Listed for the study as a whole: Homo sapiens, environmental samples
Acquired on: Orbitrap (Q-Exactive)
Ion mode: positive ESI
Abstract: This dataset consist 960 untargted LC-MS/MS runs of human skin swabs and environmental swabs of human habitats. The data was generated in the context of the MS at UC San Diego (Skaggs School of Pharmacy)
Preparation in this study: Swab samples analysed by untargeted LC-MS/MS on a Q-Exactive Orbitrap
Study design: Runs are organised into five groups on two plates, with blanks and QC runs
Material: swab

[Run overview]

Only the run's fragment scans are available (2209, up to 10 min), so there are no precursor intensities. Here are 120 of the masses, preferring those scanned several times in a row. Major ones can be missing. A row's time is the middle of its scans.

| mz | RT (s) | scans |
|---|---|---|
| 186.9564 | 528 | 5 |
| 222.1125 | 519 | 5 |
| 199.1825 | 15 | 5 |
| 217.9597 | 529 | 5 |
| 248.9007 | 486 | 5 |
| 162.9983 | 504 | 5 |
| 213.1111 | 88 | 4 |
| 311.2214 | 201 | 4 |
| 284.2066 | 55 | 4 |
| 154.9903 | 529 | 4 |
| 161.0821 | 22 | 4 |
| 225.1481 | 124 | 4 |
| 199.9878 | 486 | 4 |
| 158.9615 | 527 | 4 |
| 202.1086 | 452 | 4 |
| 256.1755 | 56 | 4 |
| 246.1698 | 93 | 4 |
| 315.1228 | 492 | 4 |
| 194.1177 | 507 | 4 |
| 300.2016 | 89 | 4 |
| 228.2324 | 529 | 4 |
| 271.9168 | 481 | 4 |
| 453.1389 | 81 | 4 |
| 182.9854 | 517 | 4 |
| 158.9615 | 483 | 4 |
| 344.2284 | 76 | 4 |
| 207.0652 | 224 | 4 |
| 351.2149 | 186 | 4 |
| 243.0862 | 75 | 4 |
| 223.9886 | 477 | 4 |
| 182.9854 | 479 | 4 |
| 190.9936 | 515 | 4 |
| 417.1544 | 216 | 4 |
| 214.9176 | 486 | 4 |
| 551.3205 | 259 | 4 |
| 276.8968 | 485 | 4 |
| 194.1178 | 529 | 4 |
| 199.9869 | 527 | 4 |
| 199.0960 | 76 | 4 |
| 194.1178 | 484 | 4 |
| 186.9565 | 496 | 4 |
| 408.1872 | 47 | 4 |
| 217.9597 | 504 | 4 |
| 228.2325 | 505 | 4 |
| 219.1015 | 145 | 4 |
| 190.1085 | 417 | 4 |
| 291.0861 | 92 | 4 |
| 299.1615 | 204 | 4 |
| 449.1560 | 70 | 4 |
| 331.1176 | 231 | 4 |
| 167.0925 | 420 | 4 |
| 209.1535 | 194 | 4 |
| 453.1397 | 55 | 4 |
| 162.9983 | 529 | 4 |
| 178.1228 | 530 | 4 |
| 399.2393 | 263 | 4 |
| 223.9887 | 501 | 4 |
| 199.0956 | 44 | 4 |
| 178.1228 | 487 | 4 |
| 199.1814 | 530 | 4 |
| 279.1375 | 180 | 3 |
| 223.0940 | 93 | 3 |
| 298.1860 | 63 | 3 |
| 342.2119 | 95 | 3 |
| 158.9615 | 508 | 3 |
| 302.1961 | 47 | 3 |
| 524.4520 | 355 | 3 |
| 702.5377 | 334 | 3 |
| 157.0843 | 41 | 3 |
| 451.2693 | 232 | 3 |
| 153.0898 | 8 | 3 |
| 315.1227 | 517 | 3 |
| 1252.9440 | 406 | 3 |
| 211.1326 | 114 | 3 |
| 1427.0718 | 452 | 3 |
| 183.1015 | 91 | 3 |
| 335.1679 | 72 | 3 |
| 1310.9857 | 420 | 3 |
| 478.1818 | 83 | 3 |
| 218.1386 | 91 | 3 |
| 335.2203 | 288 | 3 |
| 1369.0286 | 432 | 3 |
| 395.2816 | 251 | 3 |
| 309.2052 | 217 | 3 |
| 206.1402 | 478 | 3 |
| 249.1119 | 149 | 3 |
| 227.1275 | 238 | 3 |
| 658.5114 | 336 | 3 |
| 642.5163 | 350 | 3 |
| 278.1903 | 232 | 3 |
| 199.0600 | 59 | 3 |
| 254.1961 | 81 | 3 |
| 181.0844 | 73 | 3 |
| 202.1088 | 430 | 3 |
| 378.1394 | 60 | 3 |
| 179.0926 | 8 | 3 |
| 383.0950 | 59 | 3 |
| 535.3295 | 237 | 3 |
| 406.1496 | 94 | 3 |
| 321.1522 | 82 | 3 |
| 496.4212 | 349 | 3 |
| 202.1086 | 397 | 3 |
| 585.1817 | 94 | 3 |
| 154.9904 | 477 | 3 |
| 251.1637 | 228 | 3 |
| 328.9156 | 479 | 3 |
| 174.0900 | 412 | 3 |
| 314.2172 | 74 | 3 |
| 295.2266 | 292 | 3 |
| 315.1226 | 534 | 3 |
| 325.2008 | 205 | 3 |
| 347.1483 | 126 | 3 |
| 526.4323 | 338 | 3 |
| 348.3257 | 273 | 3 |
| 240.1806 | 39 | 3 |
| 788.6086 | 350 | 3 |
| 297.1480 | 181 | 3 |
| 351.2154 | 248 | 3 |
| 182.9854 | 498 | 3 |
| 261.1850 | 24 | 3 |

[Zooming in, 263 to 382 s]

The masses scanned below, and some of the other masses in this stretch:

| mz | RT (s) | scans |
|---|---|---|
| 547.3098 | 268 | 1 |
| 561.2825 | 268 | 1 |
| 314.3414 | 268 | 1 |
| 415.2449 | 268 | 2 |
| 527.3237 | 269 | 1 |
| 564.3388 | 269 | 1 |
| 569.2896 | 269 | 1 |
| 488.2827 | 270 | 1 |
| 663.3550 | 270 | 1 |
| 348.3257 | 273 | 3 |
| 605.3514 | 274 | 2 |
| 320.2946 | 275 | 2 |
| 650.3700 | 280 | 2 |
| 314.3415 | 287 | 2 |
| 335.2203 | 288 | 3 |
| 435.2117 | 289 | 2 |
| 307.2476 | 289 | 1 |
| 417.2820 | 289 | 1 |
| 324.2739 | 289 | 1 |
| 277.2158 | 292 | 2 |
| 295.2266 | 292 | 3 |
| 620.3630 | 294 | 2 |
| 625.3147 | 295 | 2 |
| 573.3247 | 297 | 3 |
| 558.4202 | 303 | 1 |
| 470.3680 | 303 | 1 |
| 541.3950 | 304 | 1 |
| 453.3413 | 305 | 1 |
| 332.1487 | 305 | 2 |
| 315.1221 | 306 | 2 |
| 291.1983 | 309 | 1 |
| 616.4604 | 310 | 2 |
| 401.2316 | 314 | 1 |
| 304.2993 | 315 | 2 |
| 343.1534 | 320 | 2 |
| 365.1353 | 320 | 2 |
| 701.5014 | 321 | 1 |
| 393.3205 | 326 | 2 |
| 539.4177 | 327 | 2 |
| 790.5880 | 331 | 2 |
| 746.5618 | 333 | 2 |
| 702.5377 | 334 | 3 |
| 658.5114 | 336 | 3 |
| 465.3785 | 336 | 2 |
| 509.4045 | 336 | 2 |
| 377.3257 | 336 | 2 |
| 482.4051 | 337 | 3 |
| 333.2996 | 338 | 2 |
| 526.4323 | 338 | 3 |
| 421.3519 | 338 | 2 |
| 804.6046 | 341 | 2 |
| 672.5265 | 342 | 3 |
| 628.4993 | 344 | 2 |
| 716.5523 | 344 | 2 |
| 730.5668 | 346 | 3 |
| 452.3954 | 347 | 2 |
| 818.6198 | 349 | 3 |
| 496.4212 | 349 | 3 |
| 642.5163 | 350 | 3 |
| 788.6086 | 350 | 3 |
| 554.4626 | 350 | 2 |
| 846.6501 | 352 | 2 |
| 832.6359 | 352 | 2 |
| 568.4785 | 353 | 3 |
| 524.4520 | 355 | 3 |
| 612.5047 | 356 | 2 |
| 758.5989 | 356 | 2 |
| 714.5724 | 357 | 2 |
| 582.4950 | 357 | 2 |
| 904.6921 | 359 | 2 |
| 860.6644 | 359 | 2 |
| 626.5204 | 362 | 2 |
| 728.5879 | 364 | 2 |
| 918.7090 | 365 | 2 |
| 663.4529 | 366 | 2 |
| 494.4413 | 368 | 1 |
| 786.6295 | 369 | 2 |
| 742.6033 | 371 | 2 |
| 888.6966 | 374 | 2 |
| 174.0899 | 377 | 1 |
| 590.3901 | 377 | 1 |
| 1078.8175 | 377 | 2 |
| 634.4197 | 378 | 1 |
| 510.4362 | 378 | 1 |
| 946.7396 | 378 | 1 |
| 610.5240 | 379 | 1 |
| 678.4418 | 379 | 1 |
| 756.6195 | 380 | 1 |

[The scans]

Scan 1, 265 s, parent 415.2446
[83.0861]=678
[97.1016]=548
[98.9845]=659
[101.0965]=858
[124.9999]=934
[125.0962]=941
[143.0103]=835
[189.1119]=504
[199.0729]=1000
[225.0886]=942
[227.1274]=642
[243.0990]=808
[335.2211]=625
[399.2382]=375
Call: Likely bis(2-butoxyethyl) 2-(3-hydroxybutoxy)ethyl phosphate, CCCCOCCOP(=O)(OCCOCCCC)OCCOCCC(C)O or a close isomer (C18H39O8P, [M+H]+). Class: Organic phosphoric acids and derivatives.
Chance of each structure for C18H39O8P [M+H]+: bis(2-butoxyethyl) 2-(3-hydroxybutoxy)ethyl phosphate, CCCCOCCOP(=O)(OCCOCCCC)OCCOCCC(C)O 18%; bis(2-butoxyethyl) 2-(4-hydroxybutoxy)ethyl phosphate, CCCCOCCOP(=O)(OCCOCCCC)OCCOCCCCO 11%; something else 71%
Annotated peaks: 83.0861: C6H11+; 97.1016: C7H13+; 98.9845: H4O4P+; 101.0965: C6H13O+; 124.9999: C2H6O4P+; 125.0962: C8H13O+; 143.0103: C2H8O5P+; 189.1119: C9H17O4+; 199.0729: C6H16O5P+; 225.0886: C8H18O5P+; 227.1274: C12H19O4+; 243.0990: C8H20O6P+

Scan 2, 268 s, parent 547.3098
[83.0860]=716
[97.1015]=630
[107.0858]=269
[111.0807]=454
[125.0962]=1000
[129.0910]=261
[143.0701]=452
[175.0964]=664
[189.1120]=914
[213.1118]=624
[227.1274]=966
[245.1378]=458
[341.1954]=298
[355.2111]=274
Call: Best ion formula, uncertain: C27H47O11+.
Annotated peaks: 83.0860: C6H11+; 97.1015: C7H13+; 107.0858: C8H11+; 111.0807: C7H11O+; 125.0962: C8H13O+; 129.0910: C7H13O2+; 143.0701: C7H11O3+; 175.0964: C8H15O4+; 189.1120: C9H17O4+; 213.1118: C11H17O4+; 227.1274: C12H19O4+; 245.1378: C12H21O5+; 341.1954: C18H29O6+; 355.2111: C19H31O6+

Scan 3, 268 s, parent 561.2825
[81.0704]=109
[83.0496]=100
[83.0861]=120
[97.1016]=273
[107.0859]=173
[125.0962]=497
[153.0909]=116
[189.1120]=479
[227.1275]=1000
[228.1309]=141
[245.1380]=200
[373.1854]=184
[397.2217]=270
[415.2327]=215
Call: Best ion formula, uncertain: C27H41N6O5S+. This spectrum alone may not be enough to confirm it.
Annotated peaks: 81.0704: C6H9+; 83.0496: C5H7O+; 83.0861: C6H11+; 97.1016: C7H13+; 107.0859: C8H11+; 125.0962: C8H13O+; 189.1120: C9H17O4+; 245.1380: C12H21O5+; 397.2217: C14H33N6O5S+; 415.2327: C22H31N4O4+

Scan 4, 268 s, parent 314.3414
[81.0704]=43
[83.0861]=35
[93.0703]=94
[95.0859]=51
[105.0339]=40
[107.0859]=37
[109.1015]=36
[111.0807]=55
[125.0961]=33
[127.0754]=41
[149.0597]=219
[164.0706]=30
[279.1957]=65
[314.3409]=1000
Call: Ion formula C20H44NO+; adduct and structure open. A better scan would help confirm this.

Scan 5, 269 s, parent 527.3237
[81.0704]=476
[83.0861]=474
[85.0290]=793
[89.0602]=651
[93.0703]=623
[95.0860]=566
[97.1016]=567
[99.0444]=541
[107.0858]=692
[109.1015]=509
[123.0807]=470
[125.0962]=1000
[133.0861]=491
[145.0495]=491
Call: Best ion formula, uncertain: C28H47O9+. Another ion of the same compound would help confirm this.
Annotated peaks: 81.0704: C6H9+; 83.0861: C6H11+; 85.0290: C4H5O2+; 89.0602: C4H9O2+; 93.0703: C7H9+; 95.0860: C7H11+; 97.1016: C7H13+; 99.0444: C5H7O2+; 107.0858: C8H11+; 109.1015: C8H13+; 125.0962: C8H13O+; 133.0861: C6H13O3+; 145.0495: C6H9O4+

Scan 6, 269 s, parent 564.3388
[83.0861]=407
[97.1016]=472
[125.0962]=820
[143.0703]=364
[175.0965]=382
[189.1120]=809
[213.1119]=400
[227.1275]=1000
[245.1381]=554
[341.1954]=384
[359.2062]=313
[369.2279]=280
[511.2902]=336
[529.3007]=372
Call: Best ion formula, uncertain: C27H50NO11+.
Annotated peaks: 83.0861: C6H11+; 97.1016: C7H13+; 125.0962: C8H13O+; 143.0703: C7H11O3+; 175.0965: C8H15O4+; 189.1120: C9H17O4+; 213.1119: C11H17O4+; 227.1275: C12H19O4+; 245.1381: C12H21O5+; 341.1954: C18H29O6+; 359.2062: C18H31O7+; 369.2279: C20H33O6+; 511.2902: C27H43O9+ loss of 2 H2O + NH3; 529.3007: C27H45O10+ loss of H2O + NH3

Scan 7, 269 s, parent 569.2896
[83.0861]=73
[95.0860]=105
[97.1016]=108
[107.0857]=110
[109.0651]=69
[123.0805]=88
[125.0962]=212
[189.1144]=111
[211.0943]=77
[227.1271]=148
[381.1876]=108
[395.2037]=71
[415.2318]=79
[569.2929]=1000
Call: By mass alone: 125.0962 C8H13O+, 109.0651 C7H9O+, 107.0857 C8H11+, 97.1016 C7H13+, 95.0860 C7H11+, 83.0861 C6H11+. No confident formula. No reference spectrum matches.

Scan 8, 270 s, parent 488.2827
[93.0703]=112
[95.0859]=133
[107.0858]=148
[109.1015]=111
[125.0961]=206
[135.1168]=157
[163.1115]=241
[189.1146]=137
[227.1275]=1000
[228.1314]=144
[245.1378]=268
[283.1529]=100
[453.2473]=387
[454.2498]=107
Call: Losses from the precursor: H2O + NH3 to 453.2473. By mass alone: 163.1115 C11H15O+, 135.1168 C10H15+, 125.0961 C8H13O+, 109.1015 C8H13+, 107.0858 C8H11+, 95.0859 C7H11+, 93.0703 C7H9+. No confident formula. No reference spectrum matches.

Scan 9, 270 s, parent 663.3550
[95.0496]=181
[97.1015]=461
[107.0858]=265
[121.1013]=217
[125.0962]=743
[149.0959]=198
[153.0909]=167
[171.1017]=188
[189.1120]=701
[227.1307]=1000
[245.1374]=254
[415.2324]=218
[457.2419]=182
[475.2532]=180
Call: Ion C32H55O14+, likely [M+H]+ of C32H54O14; structure open.
Annotated peaks: 95.0496: C6H7O+; 97.1015: C7H13+; 107.0858: C8H11+; 121.1013: C9H13+; 125.0962: C8H13O+; 149.0959: C10H13O+; 153.0909: C9H13O2+; 171.1017: C9H15O3+; 189.1120: C9H17O4+; 245.1374: C12H21O5+; 415.2324: C21H35O8+; 457.2419: C23H37O9+; 475.2532: C23H39O10+

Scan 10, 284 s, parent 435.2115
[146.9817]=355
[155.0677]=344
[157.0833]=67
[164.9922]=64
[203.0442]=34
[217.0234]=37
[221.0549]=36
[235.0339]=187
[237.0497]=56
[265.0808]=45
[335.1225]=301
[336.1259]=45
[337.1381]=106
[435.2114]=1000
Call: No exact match. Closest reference: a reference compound, CCCCOCCOP(=O)(OCCOCCCC)OCCOCCC(C)O ([M+Na]+ 437.2275), shifted by -2.0157 (-H2). That gives C18H37O8P ([M+Na]+). Treat the relationship as a lead only.
Annotated peaks: 146.9817: C2H5NaO4P+; 155.0677: C6H12NaO3+; 157.0833: C6H14NaO3+; 164.9922: C2H7NaO5P+; 203.0442: C6H13NaO4P+; 217.0234: C6H11NaO5P+; 221.0549: C6H15NaO5P+; 235.0339: C6H13NaO6P+; 237.0497: C6H15NaO6P+; 335.1225: C12H25NaO7P+; 337.1381: C12H27NaO7P+ loss of C6H10O; 435.2114: C18H37NaO8P+ precursor

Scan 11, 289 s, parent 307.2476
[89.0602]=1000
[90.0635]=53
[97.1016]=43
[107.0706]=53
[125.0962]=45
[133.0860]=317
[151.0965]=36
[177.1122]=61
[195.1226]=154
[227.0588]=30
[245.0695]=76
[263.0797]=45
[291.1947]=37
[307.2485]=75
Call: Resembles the [M+H]+ spectrum of Tetraethyleneglycol monobutyl ether (CCCCOCCOCCOCCOCCO, m/z 251.1853); the precursor differs by +C4H8. Formula C16H34O5, [M+H]+. The formula is firmer than the structure.
Annotated peaks: 89.0602: C4H9O2+; 107.0706: C4H11O3+; 133.0860: C6H13O3+; 151.0965: C6H15O4+; 177.1122: C8H17O4+; 195.1226: C8H19O5+; 307.2485: C16H35O5+ precursor

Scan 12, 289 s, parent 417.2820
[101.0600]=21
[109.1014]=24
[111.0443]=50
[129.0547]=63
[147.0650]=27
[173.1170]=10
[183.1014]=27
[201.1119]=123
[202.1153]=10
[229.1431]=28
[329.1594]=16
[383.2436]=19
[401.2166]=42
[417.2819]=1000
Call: Ion C20H42NaO7+, likely [M+Na]+ of C20H42O7; structure open. Class: Organooxygen compounds. Another ion of the same compound would help confirm this.
Annotated peaks: 101.0600: C5H9O2+; 109.1014: C8H13+; 111.0443: C6H7O2+; 129.0547: C6H9O3+; 147.0650: C6H11O4+; 173.1170: C9H17O3+; 183.1014: C10H15O3+; 201.1119: C10H17O4+; 229.1431: C12H21O4+; 417.2819: C20H42NaO7+ precursor

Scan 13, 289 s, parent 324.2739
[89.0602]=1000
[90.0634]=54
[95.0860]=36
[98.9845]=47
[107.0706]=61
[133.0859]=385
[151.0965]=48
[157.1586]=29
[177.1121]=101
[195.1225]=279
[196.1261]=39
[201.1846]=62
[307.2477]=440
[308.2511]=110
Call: Elutes with scan 11, and the two masses fit one molecule, C16H34O5, as [M+H]+ there and [M+NH4]+ here. [M+NH4]+ of C16H34O5; best candidate, uncertain: CCCCCCCCOCCOCCOCCOCCO. Class: Organooxygen compounds.
Chance of each structure for C16H34O5 [M+NH4]+: CCCCCCCCOCCOCCOCCOCCO 70%; something else 30%
Annotated peaks: 89.0602: C4H9O2+; 107.0706: C4H11O3+; 133.0859: C6H13O3+; 151.0965: C6H15O4+; 177.1121: C8H17O4+; 195.1225: C8H19O5+; 307.2477: C16H35O5+ loss of NH3

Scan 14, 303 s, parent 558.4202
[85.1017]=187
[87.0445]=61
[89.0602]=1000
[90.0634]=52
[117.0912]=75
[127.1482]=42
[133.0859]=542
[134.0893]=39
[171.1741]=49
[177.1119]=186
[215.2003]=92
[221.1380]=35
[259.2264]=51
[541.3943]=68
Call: [M+NH4]+ of C27H56O10; best candidate, uncertain: CCCCCCCCCOCCOCCOCCOCCOCCOCCOCCOCCOCCO. Class: Organooxygen compounds.
Chance of each structure for C27H56O10 [M+NH4]+: CCCCCCCCCOCCOCCOCCOCCOCCOCCOCCOCCOCCO 70%; something else 30%
Annotated peaks: 85.1017: C6H13+; 87.0445: C4H7O2+; 89.0602: C4H9O2+; 117.0912: C6H13O2+; 127.1482: C9H19+; 133.0859: C6H13O3+; 171.1741: C11H23O+; 177.1119: C8H17O4+; 215.2003: C13H27O2+; 259.2264: C15H31O3+; 541.3943: C27H57O10+ loss of NH3

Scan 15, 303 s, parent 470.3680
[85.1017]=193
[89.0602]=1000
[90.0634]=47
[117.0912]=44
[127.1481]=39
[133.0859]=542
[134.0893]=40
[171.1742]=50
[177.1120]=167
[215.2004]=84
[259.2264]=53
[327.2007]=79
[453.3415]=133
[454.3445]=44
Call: [M+NH4]+ of C23H48O8; best candidate, uncertain: CCCCCCCCCOCCOCCOCCOCCOCCOCCOCCO. Class: Organooxygen compounds.
Chance of each structure for C23H48O8 [M+NH4]+: CCCCCCCCCOCCOCCOCCOCCOCCOCCOCCO 62%; something else 38%
Annotated peaks: 85.1017: C6H13+; 89.0602: C4H9O2+; 117.0912: C6H13O2+; 133.0859: C6H13O3+; 171.1742: C11H23O+; 177.1120: C8H17O4+; 215.2004: C13H27O2+; 327.2007: C14H31O8+; 453.3415: C23H49O8+ loss of NH3

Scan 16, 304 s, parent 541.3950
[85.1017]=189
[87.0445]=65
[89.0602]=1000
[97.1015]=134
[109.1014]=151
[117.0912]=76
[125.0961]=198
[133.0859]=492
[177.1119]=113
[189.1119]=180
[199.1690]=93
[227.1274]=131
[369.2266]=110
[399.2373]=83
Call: Comes out with scan 14, and the two masses fit one molecule, C27H56O10, as [M+NH4]+ there and [M+H]+ here. The ion is then C27H57O10+.
Annotated peaks: 85.1017: C6H13+; 87.0445: C4H7O2+; 89.0602: C4H9O2+; 97.1015: C7H13+; 109.1014: C8H13+; 117.0912: C6H13O2+; 125.0961: C8H13O+; 133.0859: C6H13O3+; 177.1119: C8H17O4+; 189.1119: C9H17O4+; 199.1690: C12H23O2+; 227.1274: C12H19O4+

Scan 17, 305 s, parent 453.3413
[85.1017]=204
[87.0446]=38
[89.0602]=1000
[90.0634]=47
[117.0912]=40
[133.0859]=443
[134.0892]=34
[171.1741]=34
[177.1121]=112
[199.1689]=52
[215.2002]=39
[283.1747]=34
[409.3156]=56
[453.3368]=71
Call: Comes out with scan 15, and the two masses fit one molecule, C23H48O8, as [M+NH4]+ there and [M+H]+ here. The ion is then C23H49O8+.
Annotated peaks: 85.1017: C6H13+; 87.0446: C4H7O2+; 89.0602: C4H9O2+; 117.0912: C6H13O2+; 133.0859: C6H13O3+; 177.1121: C8H17O4+; 215.2002: C13H27O2+

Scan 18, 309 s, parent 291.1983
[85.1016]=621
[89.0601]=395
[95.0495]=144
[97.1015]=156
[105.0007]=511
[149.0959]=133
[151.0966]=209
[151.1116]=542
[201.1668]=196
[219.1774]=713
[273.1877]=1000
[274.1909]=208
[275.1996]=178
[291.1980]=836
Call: Ion C15H31O3S+, likely [M+H]+ of C15H30O3S; structure open. Class: Fatty Acyls.
Chance of each structure for C15H30O3S [M+H]+: 3-dodecylsulfinylpropanoic acid, CCCCCCCCCCCCS(=O)CCC(=O)O 50%; something else 50%
Annotated peaks: 85.1016: C6H13+; 95.0495: C6H7O+; 97.1015: C7H13+; 105.0007: C3H5O2S+; 149.0959: C10H13O+; 151.1116: C10H15O+; 201.1668: C12H25S+ loss of C3H6O3; 219.1774: C12H27OS+ loss of C3H4O2; 273.1877: C15H29O2S+ loss of H2O; 291.1980: C15H31O3S+ precursor

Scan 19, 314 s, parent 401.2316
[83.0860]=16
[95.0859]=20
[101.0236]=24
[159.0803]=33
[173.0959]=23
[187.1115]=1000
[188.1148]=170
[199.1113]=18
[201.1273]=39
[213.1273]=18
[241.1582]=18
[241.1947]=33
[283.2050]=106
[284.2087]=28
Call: Ion C24H33O5+, likely [M+H]+ of C24H32O5; structure open. Class: Prenol lipids.
Chance of each structure for C24H32O5 [M+H]+: Abiesadine q, CC(C)c1ccc2c(c1)C(=O)CC1C(C)(COC(=O)CCC(=O)O)CCCC21C 44%; COC(=O)CC(=O)OCC1(C)CCCC2(C)c3ccc(C(C)C)cc3C(=O)CC12 (in silico) 4%; something else 52%
Annotated peaks: 187.1115: C13H15O+; 283.2050: C20H27O+

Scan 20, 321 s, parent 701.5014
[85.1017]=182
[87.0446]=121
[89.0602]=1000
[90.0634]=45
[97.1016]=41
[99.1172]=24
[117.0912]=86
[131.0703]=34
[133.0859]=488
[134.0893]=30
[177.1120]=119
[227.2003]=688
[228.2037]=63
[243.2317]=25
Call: Ion formula C35H73O13+; adduct and structure open. Class: Organooxygen compounds.
Annotated peaks: 85.1017: C6H13+; 87.0446: C4H7O2+; 89.0602: C4H9O2+; 97.1016: C7H13+; 117.0912: C6H13O2+; 133.0859: C6H13O3+; 177.1120: C8H17O4+; 227.2003: C14H27O2+

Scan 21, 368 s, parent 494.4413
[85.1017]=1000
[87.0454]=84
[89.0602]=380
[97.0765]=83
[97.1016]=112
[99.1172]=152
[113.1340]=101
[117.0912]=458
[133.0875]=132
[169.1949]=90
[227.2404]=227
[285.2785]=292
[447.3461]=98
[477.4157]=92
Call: Ion C27H60NO6+, likely [M+NH4]+ of C27H56O6; structure open. Class: Organooxygen compounds.
Chance of each structure for C27H56O6 [M+NH4]+: CCCCCCCCCCCCOCC(C)OCC(C)OCC(C)OCC(C)OCC(C)O (in silico) 20%; CCCCCCCCCCCCOC(C)COC(C)COC(C)COC(C)COC(C)CO 7%; something else 73%
Annotated peaks: 85.1017: C6H13+; 97.1016: C7H13+; 99.1172: C7H15+; 117.0912: C6H13O2+; 169.1949: C12H25+; 477.4157: C27H57O6+ loss of NH3

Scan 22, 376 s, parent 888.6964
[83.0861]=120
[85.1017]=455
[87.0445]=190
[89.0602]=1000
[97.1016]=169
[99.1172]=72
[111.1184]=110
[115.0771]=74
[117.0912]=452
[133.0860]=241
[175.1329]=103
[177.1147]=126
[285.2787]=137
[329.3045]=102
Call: Ion C46H98NO14+, likely [M+NH4]+ of C46H94O14; structure open.
Annotated peaks: 83.0861: C6H11+; 85.1017: C6H13+; 87.0445: C4H7O2+; 89.0602: C4H9O2+; 97.1016: C7H13+; 99.1172: C7H15+; 117.0912: C6H13O2+; 133.0860: C6H13O3+; 175.1329: C9H19O3+; 177.1147: C11H15NO+•; 285.2787: C18H37O2+; 329.3045: C20H41O3+

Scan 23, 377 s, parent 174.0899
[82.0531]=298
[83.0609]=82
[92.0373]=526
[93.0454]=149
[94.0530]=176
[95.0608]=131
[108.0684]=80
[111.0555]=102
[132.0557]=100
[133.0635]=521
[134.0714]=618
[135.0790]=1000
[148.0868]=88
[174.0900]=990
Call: By mass alone: 134.0714 C7H8N3+, 132.0557 C7H6N3+, 95.0608 C5H7N2+. No confident formula. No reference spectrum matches.

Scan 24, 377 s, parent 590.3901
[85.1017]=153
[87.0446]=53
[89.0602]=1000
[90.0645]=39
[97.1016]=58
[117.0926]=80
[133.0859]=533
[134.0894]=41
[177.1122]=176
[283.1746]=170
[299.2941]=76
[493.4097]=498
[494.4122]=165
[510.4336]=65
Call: Best ion formula, uncertain: C27H60NO10S+.
Chance of each structure for C27H56O10S [M+NH4]+: CCCCCCCCCCCCCCCOCCOCCOCCOCCOCCOCCOS(=O)(=O)O 49%; something else 51%
Annotated peaks: 85.1017: C6H13+; 87.0446: C4H7O2+; 89.0602: C4H9O2+; 97.1016: C7H13+; 133.0859: C6H13O3+; 177.1122: C8H17O4+; 283.1746: C12H27O7+; 299.2941: C19H39O2+; 493.4097: C27H57O7+ loss of H3NO3S

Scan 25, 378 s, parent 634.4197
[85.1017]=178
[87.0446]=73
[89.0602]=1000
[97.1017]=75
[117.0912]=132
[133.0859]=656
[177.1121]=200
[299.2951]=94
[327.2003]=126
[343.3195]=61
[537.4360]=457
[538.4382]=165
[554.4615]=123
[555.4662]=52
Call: Ion C29H64NO11S+, likely [M+NH4]+ of C29H60O11S; structure open.
Chance of each structure for C29H60O11S [M+NH4]+: CCCCCCCCCCCCCCCOCCOCCOCCOCCOCCOCCOCCOS(=O)(=O)O (in silico) 15%; something else 85%
Annotated peaks: 85.1017: C6H13+; 87.0446: C4H7O2+; 89.0602: C4H9O2+; 97.1017: C7H13+; 117.0912: C6H13O2+; 133.0859: C6H13O3+; 177.1121: C8H17O4+; 299.2951: C19H39O2+; 343.3195: C21H43O3+; 537.4360: C29H61O8+ loss of H3NO3S

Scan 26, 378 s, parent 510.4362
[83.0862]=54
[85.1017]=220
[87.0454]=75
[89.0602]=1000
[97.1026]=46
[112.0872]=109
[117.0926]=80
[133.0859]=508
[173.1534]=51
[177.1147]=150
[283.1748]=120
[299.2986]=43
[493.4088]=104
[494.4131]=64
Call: Tentatively CCCCCCCCCCCCCCCOCCOCCOCCOCCOCCOCCO or a related isomer (C27H56O7, [M+NH4]+). Class: Organooxygen compounds.
Annotated peaks: 83.0862: C6H11+; 85.1017: C6H13+; 173.1534: C10H21O2+; 283.1748: C12H27O7+; 493.4088: C27H57O7+ loss of NH3

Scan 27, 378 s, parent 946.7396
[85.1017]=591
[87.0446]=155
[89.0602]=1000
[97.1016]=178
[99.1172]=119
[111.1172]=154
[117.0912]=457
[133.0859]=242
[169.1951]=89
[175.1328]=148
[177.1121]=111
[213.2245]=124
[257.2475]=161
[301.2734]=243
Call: By mass alone: 169.1951 C12H25+, 133.0859 C6H13O3+, 117.0912 C6H13O2+, 111.1172 C8H15+, 99.1172 C7H15+, 97.1016 C7H13+, 89.0602 C4H9O2+, 87.0446 C4H7O2+, 85.1017 C6H13+. Often a marker: 133.0859 (polyethylene glycol unit), 89.0602 (polyethylene glycol unit); isomers are possible. No confident formula. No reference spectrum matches.

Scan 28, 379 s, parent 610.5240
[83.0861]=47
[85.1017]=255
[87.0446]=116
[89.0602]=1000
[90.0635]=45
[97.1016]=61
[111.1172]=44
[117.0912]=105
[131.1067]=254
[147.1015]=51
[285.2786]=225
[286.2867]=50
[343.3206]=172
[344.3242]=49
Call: Best ion formula, uncertain: C33H72NO8+.
Chance of each structure for C33H68O8 [M+NH4]+: CCCCCCCCCCCCCCOCC(C)OCC(C)OCC(C)OCC(C)OCC(C)OCCOCCO 11%; CCCCCCCCCCCCCCOCCOCCOC(C)COC(C)COC(C)COC(C)COC(C)CO (in silico) 3%; something else 86%
Annotated peaks: 83.0861: C6H11+; 85.1017: C6H13+; 87.0446: C4H7O2+; 97.1016: C7H13+; 111.1172: C8H15+; 117.0912: C6H13O2+; 131.1067: C7H15O2+; 147.1015: C7H15O3+; 285.2786: C18H37O2+

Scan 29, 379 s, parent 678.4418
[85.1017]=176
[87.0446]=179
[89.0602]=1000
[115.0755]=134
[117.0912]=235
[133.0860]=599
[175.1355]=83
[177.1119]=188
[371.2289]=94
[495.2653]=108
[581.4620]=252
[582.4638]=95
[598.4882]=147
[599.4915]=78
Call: Ion C31H68NO12S+, likely [M+NH4]+ of C31H64O12S; structure open.
Chance of each structure for C31H64O12S [M+NH4]+: CCCCCCCCCCCCCCCOCCOCCOCCOCCOCCOCCOCCOCCOS(=O)(=O)O (in silico) 17%; something else 83%
Annotated peaks: 85.1017: C6H13+; 87.0446: C4H7O2+; 89.0602: C4H9O2+; 115.0755: C6H11O2+; 117.0912: C6H13O2+; 133.0860: C6H13O3+; 177.1119: C8H17O4+; 371.2289: C16H35O9+; 581.4620: C31H65O9+ loss of H3NO3S

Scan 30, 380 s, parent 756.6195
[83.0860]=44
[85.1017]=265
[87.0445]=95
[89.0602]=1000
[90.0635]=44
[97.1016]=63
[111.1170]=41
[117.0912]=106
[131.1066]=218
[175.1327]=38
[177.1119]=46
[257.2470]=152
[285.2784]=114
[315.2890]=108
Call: Ion C40H86NO11+, likely [M+NH4]+ of C40H82O11; structure open.
Chance of each structure for C40H82O11 [M+NH4]+: CCCCCCCCCCCCCCOCCOCCOCCOCCOCCOCCOCCOCCOCCOCCOCCCCCC (in silico) 5%; CCCCCCCCCCCCCCOCC(C)OCC(C)OCC(C)OCC(C)OCC(C)OCC(C)OCCOCCOCCOCCO 5%; something else 90%
Annotated peaks: 83.0860: C6H11+; 85.1017: C6H13+; 87.0445: C4H7O2+; 97.1016: C7H13+; 111.1170: C8H15+; 117.0912: C6H13O2+; 131.1066: C7H15O2+; 257.2470: C16H33O2+; 285.2784: C18H37O2+; 315.2890: C19H39O3+

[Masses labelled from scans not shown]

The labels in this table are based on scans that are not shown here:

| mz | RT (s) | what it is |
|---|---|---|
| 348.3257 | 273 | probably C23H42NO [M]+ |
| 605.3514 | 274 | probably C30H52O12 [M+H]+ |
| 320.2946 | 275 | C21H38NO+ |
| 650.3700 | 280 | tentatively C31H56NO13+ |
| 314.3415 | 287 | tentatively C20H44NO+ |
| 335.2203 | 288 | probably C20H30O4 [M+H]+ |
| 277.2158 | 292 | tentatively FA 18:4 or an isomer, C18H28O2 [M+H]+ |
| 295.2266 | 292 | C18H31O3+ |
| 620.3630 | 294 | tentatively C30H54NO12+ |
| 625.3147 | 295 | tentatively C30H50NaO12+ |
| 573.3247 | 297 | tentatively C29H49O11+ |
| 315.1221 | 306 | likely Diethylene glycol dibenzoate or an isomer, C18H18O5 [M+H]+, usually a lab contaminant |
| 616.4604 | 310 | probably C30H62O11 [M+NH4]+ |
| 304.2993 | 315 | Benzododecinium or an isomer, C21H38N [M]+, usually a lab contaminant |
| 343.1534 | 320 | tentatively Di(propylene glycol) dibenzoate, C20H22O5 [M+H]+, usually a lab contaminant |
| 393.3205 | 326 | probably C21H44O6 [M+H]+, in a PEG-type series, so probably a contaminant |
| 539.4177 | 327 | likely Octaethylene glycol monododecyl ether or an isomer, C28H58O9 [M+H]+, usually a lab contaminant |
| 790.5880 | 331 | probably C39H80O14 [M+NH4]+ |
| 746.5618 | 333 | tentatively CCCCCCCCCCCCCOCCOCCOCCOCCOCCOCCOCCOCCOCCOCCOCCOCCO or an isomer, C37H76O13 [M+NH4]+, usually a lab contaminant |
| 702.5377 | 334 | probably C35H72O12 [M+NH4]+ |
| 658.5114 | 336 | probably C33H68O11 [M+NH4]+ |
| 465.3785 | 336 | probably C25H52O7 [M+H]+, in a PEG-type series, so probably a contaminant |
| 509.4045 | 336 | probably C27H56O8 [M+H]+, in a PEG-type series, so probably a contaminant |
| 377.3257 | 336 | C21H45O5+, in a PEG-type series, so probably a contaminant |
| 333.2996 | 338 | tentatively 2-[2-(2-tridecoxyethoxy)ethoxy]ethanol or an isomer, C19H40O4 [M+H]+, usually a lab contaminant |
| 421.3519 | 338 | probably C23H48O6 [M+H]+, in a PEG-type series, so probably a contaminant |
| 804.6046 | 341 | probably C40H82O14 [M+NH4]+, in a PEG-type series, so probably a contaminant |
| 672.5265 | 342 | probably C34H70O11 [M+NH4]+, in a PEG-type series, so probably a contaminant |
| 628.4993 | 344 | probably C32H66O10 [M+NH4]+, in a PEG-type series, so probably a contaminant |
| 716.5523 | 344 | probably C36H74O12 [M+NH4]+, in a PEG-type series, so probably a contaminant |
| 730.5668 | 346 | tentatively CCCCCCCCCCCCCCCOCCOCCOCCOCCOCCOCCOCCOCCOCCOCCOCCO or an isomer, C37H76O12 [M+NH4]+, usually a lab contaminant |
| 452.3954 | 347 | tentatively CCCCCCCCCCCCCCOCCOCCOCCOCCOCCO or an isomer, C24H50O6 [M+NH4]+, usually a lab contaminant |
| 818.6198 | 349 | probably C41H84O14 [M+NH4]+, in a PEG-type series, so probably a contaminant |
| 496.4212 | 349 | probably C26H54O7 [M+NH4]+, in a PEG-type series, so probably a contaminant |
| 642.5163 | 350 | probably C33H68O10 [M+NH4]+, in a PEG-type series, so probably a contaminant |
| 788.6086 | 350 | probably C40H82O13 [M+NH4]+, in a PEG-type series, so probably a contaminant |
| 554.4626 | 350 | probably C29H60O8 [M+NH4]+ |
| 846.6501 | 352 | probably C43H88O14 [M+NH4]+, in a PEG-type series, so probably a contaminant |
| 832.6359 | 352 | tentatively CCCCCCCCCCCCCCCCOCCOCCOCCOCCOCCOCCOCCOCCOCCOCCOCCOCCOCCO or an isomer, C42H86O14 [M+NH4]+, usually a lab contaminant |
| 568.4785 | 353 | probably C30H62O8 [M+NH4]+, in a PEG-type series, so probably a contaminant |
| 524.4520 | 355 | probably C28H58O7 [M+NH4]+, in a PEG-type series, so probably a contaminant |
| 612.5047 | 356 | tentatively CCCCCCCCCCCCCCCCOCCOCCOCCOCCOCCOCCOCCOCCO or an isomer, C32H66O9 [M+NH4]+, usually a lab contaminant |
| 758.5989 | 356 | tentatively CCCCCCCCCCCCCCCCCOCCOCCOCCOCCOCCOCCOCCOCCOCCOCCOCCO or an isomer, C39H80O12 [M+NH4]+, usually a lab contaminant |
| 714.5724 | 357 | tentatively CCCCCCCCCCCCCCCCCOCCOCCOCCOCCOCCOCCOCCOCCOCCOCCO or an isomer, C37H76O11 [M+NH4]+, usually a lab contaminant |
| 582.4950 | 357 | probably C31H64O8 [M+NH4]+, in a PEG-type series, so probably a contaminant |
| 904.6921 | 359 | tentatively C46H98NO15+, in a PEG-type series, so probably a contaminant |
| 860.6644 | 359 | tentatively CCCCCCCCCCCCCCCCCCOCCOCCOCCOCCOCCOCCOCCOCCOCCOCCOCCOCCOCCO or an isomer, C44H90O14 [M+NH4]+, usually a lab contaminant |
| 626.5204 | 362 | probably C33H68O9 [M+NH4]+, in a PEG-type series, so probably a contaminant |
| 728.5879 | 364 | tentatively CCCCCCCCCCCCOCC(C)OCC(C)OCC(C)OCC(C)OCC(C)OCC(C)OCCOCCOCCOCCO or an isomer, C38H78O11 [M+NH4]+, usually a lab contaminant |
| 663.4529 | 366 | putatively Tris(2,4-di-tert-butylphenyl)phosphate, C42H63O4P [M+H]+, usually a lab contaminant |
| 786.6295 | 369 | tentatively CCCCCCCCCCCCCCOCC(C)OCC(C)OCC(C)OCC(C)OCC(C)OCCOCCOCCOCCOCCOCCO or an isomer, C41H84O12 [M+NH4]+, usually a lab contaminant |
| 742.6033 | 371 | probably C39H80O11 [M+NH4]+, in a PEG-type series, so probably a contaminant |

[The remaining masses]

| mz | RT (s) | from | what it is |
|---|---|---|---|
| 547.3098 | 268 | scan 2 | tentatively C27H47O11+ |
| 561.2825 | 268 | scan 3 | tentatively C27H41N6O5S+ |
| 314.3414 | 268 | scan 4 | probably C20H44NO+ |
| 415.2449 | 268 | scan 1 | likely bis(2-butoxyethyl) 2-(3-hydroxybutoxy)ethyl phosphate or an isomer, C18H39O8P [M+H]+, usually a lab contaminant |
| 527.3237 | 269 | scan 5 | tentatively C28H47O9+ |
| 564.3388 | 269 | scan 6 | tentatively C27H50NO11+ |
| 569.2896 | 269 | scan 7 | not assigned |
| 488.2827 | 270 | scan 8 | not assigned |
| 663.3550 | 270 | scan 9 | probably C32H54O14 [M+H]+ |
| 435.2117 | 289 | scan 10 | probably C18H37O8P [M+Na]+ |
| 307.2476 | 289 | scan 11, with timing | probably [M+H]+ of the molecule that gives 324.2739 (tentatively CCCCCCCCOCCOCCOCCOCCO), usually a lab contaminant |
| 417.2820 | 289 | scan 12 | probably C20H42O7 [M+Na]+ |
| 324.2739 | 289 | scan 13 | tentatively CCCCCCCCOCCOCCOCCOCCO, C16H34O5 [M+NH4]+, usually a lab contaminant |
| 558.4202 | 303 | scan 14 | tentatively CCCCCCCCCOCCOCCOCCOCCOCCOCCOCCOCCOCCO, C27H56O10 [M+NH4]+, usually a lab contaminant |
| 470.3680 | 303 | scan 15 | tentatively CCCCCCCCCOCCOCCOCCOCCOCCOCCOCCO, C23H48O8 [M+NH4]+, usually a lab contaminant |
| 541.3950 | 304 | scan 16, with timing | probably [M+H]+ of the molecule that gives 558.4202 (tentatively CCCCCCCCCOCCOCCOCCOCCOCCOCCOCCOCCOCCO), usually a lab contaminant |
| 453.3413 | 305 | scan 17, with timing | probably [M+H]+ of the molecule that gives 470.3680 (tentatively CCCCCCCCCOCCOCCOCCOCCOCCOCCOCCO), usually a lab contaminant |
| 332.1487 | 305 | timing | probably [M+NH4]+ of the molecule that gives 315.1221 (likely Diethylene glycol dibenzoate or an isomer), usually a lab contaminant |
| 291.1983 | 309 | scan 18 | probably C15H30O3S [M+H]+ |
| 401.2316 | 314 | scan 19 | probably C24H32O5 [M+H]+ |
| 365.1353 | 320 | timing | probably [M+Na]+ of the molecule that gives 343.1534 (tentatively Di(propylene glycol) dibenzoate), usually a lab contaminant |
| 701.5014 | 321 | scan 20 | C35H73O13+ |
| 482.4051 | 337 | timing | probably [M+NH4]+ of the molecule that gives 465.3785 (C25H52O7), in a PEG-type series, so probably a contaminant |
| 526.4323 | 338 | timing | probably [M+NH4]+ of the molecule that gives 509.4045 (C27H56O8), in a PEG-type series, so probably a contaminant |
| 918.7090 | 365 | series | likely a PEG-type polymer or detergent, one of a series with steps of C2H4O |
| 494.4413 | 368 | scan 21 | probably C27H56O6 [M+NH4]+, in a PEG-type series, so probably a contaminant |
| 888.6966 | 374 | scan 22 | probably C46H94O14 [M+NH4]+ |
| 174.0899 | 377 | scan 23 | not assigned |
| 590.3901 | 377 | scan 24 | tentatively C27H60NO10S+ |
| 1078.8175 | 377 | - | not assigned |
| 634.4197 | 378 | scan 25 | probably C29H60O11S [M+NH4]+ |
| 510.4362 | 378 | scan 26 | tentatively CCCCCCCCCCCCCCCOCCOCCOCCOCCOCCOCCO or an isomer, C27H56O7 [M+NH4]+, usually a lab contaminant |
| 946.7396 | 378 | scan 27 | not assigned |
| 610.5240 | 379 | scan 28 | tentatively C33H72NO8+, in a PEG-type series, so probably a contaminant |
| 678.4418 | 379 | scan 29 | probably C31H64O12S [M+NH4]+ |
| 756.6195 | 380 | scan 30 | probably C40H82O11 [M+NH4]+ |

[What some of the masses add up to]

- At 289 s, 2 masses probably come from one molecule, tentatively CCCCCCCCOCCOCCOCCOCCO (C16H34O5), usually a lab contaminant: 324.2739 [M+NH4]+ and 307.2476 [M+H]+.
- At 303 s, 2 masses probably come from one molecule, tentatively CCCCCCCCCOCCOCCOCCOCCOCCOCCOCCOCCOCCO (C27H56O10), usually a lab contaminant: 558.4202 [M+NH4]+ and 541.3950 [M+H]+.
- At 303 s, 2 masses probably come from one molecule, tentatively CCCCCCCCCOCCOCCOCCOCCOCCOCCOCCO (C23H48O8), usually a lab contaminant: 470.3680 [M+NH4]+ and 453.3413 [M+H]+.
- At 306 s, 2 masses probably come from one molecule, likely Diethylene glycol dibenzoate or an isomer (C18H18O5), usually a lab contaminant: 315.1221 [M+H]+ and 332.1487 [M+NH4]+.
- At 320 s, 2 masses probably come from one molecule, tentatively Di(propylene glycol) dibenzoate (C20H22O5), usually a lab contaminant: 343.1534 [M+H]+ and 365.1353 [M+Na]+.
- At 336 s, 2 masses probably come from one molecule, C25H52O7, in a PEG-type series, so probably a contaminant: 465.3785 [M+H]+ and 482.4051 [M+NH4]+.
- At 336 s, 2 masses probably come from one molecule, C27H56O8, in a PEG-type series, so probably a contaminant: 509.4045 [M+H]+ and 526.4323 [M+NH4]+.